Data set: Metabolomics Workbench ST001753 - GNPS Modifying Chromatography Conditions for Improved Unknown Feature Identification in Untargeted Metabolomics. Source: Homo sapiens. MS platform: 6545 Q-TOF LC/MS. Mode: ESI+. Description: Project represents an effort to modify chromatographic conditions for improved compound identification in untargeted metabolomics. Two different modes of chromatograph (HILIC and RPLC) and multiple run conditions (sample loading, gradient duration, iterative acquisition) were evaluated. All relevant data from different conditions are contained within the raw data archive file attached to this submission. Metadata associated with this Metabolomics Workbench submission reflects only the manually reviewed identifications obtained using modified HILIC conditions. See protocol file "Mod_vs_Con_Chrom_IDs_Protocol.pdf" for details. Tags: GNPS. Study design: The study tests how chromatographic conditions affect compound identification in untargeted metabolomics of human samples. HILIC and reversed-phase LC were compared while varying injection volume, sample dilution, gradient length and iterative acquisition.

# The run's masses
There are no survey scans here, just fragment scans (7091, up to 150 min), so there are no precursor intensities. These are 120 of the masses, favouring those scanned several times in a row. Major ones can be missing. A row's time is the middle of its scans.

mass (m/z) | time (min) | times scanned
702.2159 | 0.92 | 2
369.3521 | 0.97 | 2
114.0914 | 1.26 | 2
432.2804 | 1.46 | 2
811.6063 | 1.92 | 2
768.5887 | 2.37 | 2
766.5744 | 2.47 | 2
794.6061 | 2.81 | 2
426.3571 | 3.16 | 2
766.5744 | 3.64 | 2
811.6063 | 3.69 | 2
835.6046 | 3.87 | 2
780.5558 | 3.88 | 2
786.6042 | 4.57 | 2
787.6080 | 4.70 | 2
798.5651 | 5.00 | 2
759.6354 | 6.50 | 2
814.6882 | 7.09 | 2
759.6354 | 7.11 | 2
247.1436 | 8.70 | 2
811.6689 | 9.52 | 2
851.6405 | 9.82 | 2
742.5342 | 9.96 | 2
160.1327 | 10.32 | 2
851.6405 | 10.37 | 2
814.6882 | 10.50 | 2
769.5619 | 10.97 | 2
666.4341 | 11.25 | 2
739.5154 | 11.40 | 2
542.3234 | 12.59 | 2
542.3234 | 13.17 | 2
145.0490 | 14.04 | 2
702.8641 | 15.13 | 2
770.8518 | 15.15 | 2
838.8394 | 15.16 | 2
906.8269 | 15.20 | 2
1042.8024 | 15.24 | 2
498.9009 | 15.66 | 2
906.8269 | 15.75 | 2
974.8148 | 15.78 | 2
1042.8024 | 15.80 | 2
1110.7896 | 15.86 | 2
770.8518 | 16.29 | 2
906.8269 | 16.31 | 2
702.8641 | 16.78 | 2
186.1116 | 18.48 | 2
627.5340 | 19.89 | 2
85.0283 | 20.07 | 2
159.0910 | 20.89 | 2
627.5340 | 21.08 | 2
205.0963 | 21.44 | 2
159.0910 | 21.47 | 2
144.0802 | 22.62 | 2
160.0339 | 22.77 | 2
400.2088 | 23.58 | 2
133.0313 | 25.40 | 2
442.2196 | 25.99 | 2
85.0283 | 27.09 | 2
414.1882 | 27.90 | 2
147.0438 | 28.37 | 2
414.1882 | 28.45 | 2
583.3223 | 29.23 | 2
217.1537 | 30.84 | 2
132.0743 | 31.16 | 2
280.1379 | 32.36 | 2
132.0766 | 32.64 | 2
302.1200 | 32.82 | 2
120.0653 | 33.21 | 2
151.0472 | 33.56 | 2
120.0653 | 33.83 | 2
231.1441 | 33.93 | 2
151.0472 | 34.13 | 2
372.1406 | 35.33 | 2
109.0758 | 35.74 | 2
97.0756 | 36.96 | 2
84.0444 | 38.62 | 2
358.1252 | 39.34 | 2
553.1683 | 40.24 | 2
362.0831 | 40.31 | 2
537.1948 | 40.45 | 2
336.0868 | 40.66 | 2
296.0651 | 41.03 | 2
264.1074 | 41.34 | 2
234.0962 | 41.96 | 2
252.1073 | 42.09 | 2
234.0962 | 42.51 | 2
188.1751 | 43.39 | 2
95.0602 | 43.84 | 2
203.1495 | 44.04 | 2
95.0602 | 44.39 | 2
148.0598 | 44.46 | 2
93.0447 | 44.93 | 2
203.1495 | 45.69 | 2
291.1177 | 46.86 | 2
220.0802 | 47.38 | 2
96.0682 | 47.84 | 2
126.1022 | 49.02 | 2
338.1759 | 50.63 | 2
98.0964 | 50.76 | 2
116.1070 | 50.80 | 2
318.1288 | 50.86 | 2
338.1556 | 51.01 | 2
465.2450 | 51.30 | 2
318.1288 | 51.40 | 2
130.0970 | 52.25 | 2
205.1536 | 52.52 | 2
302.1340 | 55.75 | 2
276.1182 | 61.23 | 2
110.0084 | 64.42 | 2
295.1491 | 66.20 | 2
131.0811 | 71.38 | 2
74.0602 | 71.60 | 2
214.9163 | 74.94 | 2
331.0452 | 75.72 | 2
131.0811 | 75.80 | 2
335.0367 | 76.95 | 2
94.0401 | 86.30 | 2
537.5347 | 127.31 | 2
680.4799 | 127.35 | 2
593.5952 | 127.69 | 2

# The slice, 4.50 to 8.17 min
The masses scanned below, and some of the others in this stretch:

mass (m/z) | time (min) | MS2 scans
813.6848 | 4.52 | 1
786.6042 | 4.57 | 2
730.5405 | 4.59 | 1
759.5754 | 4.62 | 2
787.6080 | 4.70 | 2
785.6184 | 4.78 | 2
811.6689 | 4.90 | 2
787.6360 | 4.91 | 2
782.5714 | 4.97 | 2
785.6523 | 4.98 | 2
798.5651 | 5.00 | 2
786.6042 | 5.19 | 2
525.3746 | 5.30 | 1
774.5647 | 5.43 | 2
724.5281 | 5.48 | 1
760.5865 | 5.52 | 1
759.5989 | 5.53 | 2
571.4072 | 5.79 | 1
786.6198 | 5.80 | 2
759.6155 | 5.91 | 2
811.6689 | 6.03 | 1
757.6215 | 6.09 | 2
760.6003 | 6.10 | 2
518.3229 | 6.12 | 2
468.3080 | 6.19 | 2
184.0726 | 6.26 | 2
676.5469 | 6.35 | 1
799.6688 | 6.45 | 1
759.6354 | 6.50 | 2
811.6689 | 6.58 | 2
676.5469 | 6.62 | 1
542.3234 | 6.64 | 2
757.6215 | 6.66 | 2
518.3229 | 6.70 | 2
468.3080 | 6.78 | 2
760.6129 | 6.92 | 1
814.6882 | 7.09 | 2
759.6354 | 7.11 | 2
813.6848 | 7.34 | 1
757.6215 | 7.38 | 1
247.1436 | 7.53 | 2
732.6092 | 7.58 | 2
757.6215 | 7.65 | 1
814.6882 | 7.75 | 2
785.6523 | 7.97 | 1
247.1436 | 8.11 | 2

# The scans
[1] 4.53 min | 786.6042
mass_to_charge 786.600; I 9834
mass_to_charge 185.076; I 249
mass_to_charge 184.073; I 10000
Ion formula probably C44H85NO8P+. Class: Glycerophospholipids. A better scan would help confirm this.
Assigned peaks: 184.073: C5H15NO4P+; 786.600: C44H85NO8P+ precursor

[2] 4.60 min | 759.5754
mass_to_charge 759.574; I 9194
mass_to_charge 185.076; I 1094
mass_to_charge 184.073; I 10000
Likely the lipid PC 34:2 (C42H80NO8P, [M+H]+). The selected precursor is its M+1 isotope peak.

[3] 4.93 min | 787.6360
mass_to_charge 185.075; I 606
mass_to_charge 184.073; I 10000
Ion formula probably C44H88N2O7P+.
Assigned peaks: 184.073: C5H15NO4P+

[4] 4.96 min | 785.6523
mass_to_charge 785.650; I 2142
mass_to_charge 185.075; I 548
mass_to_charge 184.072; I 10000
Likely the lipid SM 40:2;O2 (C45H89N2O6P, [M+H]+).
Assigned peaks: 184.072: C5H15NO4P+; 785.650: C45H90N2O6P+ precursor

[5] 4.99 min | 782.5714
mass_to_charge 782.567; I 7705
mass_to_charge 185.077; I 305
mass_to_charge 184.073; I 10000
Ion C44H81NO8P+, likely [M+H]+ of C44H80NO8P; structure open. Class: Glycerophospholipids.
Assigned peaks: 184.073: C5H15NO4P+; 782.567: C44H81NO8P+ precursor

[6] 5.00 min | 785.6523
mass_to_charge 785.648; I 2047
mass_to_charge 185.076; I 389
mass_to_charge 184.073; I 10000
Ion C45H90N2O6P+, likely [M+H]+ of C45H89N2O6P; structure open. Class: Sphingolipids.
Assigned peaks: 184.073: C5H15NO4P+; 785.648: C45H90N2O6P+ precursor

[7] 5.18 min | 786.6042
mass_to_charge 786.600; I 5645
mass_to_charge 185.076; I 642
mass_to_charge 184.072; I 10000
Ion formula probably C44H85NO8P+. A better scan would help confirm this.
Assigned peaks: 184.072: C5H15NO4P+; 786.600: C44H85NO8P+ precursor

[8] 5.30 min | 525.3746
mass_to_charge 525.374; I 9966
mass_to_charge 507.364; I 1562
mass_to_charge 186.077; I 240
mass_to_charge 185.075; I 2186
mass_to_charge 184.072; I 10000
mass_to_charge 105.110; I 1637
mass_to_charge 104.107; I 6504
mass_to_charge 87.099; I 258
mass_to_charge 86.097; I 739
Precursor loses H2O to 507.364. Low-mass fragments fit 104.107 C5H14NO+, 86.097 C5H12N+. Often a marker: 104.107 (choline); isomers are possible. Formula: undetermined. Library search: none.

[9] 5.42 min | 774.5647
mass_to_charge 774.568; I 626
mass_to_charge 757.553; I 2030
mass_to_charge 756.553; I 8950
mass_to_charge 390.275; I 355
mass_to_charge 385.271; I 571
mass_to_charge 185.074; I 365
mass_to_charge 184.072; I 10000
Ion C42H81NO9P+, likely [M+H]+ of C42H80NO9P; structure open.
Assigned peaks: 184.072: C5H15NO4P+; 756.553: C42H79NO8P+ (H2O lost); 774.568: C42H81NO9P+ precursor

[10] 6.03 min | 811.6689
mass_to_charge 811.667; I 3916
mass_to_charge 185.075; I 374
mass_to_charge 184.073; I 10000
[M+H]+ of SM 42:3;O2, C47H91N2O6P.
Assigned peaks: 184.073: C5H15NO4P+; 811.667: C47H92N2O6P+ precursor

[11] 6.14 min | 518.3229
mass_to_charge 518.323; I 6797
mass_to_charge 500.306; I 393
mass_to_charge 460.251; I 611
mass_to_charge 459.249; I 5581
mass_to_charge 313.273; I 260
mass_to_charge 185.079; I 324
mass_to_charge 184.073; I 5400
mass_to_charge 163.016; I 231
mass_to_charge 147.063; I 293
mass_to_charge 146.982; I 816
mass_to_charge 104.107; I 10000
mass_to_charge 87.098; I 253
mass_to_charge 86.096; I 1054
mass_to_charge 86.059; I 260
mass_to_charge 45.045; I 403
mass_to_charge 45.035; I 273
C24H50NO7P, [M+Na]+: LPC 16:0 or an isomer (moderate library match). Branching and the place of the chain on the backbone are not determined.
Assigned peaks: 86.096: C5H12N+; 104.107: C5H14NO+; 146.982: C2H5NaO4P+; 313.273: C19H37O3+; 459.249: C21H41NaO7P+ (C3H9N lost); 518.323: C24H50NNaO7P+ precursor

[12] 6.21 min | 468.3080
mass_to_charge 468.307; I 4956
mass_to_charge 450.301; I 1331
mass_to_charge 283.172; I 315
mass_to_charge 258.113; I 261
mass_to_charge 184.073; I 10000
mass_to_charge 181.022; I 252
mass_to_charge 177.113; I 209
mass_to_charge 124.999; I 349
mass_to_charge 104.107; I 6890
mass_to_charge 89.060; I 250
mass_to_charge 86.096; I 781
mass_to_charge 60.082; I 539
Level 3: LPC 14:0 | C22H46NO7P | [M+H]+.
Assigned peaks: 60.082: C3H10N+; 86.096: C5H12N+; 104.107: C5H14NO+; 184.073: C5H15NO4P+; 450.301: C22H45NO6P+ (H2O lost); 468.307: C22H47NO7P+ precursor

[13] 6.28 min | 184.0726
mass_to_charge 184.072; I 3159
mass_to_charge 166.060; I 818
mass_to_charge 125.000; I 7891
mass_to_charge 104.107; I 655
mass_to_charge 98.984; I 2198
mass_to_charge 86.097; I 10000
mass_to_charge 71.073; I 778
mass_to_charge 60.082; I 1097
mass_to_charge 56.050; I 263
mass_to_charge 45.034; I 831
Ion formula C5H15NO4P+; adduct and structure open. May be an in-source fragment.
Assigned peaks: 45.034: C2H5O+; 60.082: C3H10N+; 86.097: C5H12N+ (H3PO4 lost); 98.984: H4O4P+ (C5H11N lost); 104.107: C5H14NO+ (HPO3 lost); 125.000: C2H6O4P+ (C3H9N lost); 184.072: C5H15NO4P+ precursor

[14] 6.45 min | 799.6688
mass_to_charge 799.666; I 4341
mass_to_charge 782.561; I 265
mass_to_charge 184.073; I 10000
Lipid: SM 41:2;O2 (C46H91N2O6P, [M+H]+).
Assigned peaks: 184.073: C5H15NO4P+; 799.666: C46H92N2O6P+ precursor

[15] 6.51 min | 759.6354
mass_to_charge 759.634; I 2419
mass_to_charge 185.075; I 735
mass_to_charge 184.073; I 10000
[M+H]+ of SM 38:1;O2, C43H87N2O6P.
Assigned peaks: 184.073: C5H15NO4P+; 759.634: C43H88N2O6P+ precursor

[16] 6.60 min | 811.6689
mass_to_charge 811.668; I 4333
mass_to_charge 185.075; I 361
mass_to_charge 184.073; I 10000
[M+H]+ of SM 42:3;O2, C47H91N2O6P.
Assigned peaks: 184.073: C5H15NO4P+; 811.668: C47H92N2O6P+ precursor

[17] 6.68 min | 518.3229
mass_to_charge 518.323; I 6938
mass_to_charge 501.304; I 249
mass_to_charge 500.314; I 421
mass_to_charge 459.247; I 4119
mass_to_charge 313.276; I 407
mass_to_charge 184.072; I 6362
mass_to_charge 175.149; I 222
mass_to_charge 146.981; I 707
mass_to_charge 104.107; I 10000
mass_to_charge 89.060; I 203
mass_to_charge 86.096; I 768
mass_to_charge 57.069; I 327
[M+Na]+ of C24H50NO7P. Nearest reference: LPC 16:0; the fit is partial.
Assigned peaks: 57.069: C4H9+; 86.096: C5H12N+; 104.107: C5H14NO+; 146.981: C2H5NaO4P+; 459.247: C21H41NaO7P+ (C3H9N lost); 518.323: C24H50NNaO7P+ precursor

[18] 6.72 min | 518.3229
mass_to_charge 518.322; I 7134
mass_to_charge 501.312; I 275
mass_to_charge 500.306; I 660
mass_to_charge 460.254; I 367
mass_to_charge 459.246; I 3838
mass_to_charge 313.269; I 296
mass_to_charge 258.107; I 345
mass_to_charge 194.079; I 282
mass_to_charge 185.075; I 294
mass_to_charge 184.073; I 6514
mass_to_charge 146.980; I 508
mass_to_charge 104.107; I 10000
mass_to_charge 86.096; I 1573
Ion C26H49NO7P+, likely [M+H]+ of C26H48NO7P; structure open. Class: Glycerophospholipids.
Assigned peaks: 86.096: C5H12N+; 104.107: C5H14NO+; 184.073: C5H15NO4P+; 518.322: C26H49NO7P+ precursor

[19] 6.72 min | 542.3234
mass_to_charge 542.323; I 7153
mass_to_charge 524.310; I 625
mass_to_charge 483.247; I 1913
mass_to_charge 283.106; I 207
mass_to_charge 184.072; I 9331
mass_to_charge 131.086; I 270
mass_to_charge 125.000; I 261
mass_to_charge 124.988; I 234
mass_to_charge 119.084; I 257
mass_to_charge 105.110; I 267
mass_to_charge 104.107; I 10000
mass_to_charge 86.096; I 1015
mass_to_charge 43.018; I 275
LPC 20:5, C28H48NO7P, [M+H]+ (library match). Belongs to lysophosphatidylcholine.
Assigned peaks: 86.096: C5H12N+; 104.107: C5H14NO+; 125.000: C2H6O4P+; 184.072: C5H15NO4P+; 524.310: C28H47NO6P+ (H2O lost); 542.323: C28H49NO7P+ precursor

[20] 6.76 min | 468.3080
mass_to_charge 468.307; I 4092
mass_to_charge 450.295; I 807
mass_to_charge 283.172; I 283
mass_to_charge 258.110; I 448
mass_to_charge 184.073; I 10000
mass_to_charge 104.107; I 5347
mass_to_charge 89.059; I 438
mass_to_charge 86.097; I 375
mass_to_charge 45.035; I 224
lysophosphatidylcholine; LPC 14:0; C22H46NO7P; [M+H]+.
Assigned peaks: 89.059: C4H9O2+; 104.107: C5H14NO+; 184.073: C5H15NO4P+; 258.110: C8H21NO6P+; 450.295: C22H45NO6P+ (H2O lost); 468.307: C22H47NO7P+ precursor

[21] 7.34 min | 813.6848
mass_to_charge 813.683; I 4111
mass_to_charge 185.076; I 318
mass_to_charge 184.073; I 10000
Ion C47H94N2O6P+, likely [M+H]+ of C47H93N2O6P; structure open. Class: Sphingolipids.
Assigned peaks: 184.073: C5H15NO4P+; 813.683: C47H94N2O6P+ precursor

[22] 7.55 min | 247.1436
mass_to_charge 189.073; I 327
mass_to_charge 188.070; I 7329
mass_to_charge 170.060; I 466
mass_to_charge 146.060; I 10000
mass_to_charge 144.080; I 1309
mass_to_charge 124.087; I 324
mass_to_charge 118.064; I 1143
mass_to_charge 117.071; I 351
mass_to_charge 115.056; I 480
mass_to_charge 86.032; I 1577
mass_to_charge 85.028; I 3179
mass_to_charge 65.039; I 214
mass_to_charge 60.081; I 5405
C14H18N2O2, seen as [M+H]+. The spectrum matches Hypaphorine, C[N+](C)(C)C(Cc1c[nH]c2ccccc12)C(=O)[O-] (MSI level 2). Belongs to Organic acids and derivatives > Carboxylic acids and derivatives.
Assigned peaks: 60.081: C3H10N+ protonated trimethylamine; 118.064: C8H8N+ (*c1c[nH]c2ccccc12); 144.080: C10H10N+; 146.060: C9H8NO+; 170.060: C11H8NO+; 188.070: C11H10NO2+ (C3H9N lost)

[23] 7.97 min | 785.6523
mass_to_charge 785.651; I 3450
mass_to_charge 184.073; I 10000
[M+H]+ of SM 40:2;O2, C45H89N2O6P.
Assigned peaks: 184.073: C5H15NO4P+; 785.651: C45H90N2O6P+ precursor

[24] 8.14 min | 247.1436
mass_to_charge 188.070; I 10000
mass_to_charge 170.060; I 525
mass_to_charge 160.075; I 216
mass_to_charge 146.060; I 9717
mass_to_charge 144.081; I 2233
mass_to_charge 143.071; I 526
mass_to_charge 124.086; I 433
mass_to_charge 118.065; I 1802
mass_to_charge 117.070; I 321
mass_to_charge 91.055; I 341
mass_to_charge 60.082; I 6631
C14H18N2O2, seen as [M+H]+. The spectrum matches Hypaphorine, C[N+](C)(C)C(Cc1c[nH]c2ccccc12)C(=O)[O-] (MSI level 2). Belongs to Organic acids and derivatives > Carboxylic acids and derivatives.
Assigned peaks: 60.082: C3H10N+ protonated trimethylamine; 118.065: C8H8N+ (*c1c[nH]c2ccccc12); 144.081: C10H10N+; 146.060: C9H8NO+; 170.060: C11H8NO+; 188.070: C11H10NO2+ (C3H9N lost)

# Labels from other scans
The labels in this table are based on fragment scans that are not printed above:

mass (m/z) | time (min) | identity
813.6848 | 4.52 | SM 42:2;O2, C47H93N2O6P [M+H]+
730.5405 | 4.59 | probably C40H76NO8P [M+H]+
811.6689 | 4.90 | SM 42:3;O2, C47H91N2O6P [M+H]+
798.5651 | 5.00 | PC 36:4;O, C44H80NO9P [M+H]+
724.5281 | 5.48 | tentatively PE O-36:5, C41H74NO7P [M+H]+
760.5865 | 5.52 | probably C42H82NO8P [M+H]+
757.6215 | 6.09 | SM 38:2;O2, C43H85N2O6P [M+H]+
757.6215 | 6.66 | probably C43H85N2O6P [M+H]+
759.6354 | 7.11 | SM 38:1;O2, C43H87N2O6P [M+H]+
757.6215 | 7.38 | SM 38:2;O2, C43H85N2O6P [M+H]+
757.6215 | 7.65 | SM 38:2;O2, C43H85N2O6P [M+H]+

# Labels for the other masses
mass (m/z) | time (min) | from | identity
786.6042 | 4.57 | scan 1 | tentatively C44H85NO8P+
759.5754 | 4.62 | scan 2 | perhaps an isotope peak of C42H81NO8P+
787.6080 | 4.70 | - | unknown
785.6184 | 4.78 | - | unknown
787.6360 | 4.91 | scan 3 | tentatively C44H88N2O7P+
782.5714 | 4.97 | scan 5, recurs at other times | probably C44H80NO8P [M+H]+ (perhaps background, or a peak's tail)
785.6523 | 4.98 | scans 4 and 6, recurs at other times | likely SM 40:2;O2, C45H89N2O6P [M+H]+ (perhaps background, or a peak's tail)
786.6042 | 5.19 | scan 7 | tentatively C44H85NO8P+
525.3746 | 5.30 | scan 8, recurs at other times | unknown (perhaps background, or a peak's tail)
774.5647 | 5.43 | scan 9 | probably C42H80NO9P [M+H]+
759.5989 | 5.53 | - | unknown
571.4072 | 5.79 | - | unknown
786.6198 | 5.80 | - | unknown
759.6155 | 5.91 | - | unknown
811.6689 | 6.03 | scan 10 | SM 42:3;O2, C47H91N2O6P [M+H]+
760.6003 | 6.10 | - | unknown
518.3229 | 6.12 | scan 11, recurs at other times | tentatively LPC 16:0 or an isomer, C24H50NO7P [M+Na]+ (perhaps background, or a peak's tail)
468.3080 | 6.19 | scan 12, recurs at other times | LPC 14:0, C22H46NO7P [M+H]+ (perhaps background, or a peak's tail)
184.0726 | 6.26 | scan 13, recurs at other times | C5H15NO4P+ (perhaps background, or a peak's tail)
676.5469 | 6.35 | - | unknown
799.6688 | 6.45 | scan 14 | SM 41:2;O2, C46H91N2O6P [M+H]+
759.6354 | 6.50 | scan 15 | SM 38:1;O2, C43H87N2O6P [M+H]+
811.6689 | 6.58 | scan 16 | SM 42:3;O2, C47H91N2O6P [M+H]+
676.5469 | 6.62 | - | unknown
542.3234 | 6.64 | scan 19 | putatively LPC 20:5, C28H48NO7P [M+H]+
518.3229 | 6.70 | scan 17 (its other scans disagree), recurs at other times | tentatively LPC 16:0 or an isomer, C24H50NO7P [M+Na]+ (perhaps background, or a peak's tail)
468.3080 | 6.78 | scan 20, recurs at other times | LPC 14:0, C22H46NO7P [M+H]+ (perhaps background, or a peak's tail)
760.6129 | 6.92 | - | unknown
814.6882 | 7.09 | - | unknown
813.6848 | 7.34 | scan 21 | probably C47H93N2O6P [M+H]+
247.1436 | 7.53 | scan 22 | putatively Hypaphorine, C14H18N2O2 [M+H]+
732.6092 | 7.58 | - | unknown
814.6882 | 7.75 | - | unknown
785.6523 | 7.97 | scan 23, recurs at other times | SM 40:2;O2, C45H89N2O6P [M+H]+ (perhaps background, or a peak's tail)
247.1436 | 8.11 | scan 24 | putatively Hypaphorine, C14H18N2O2 [M+H]+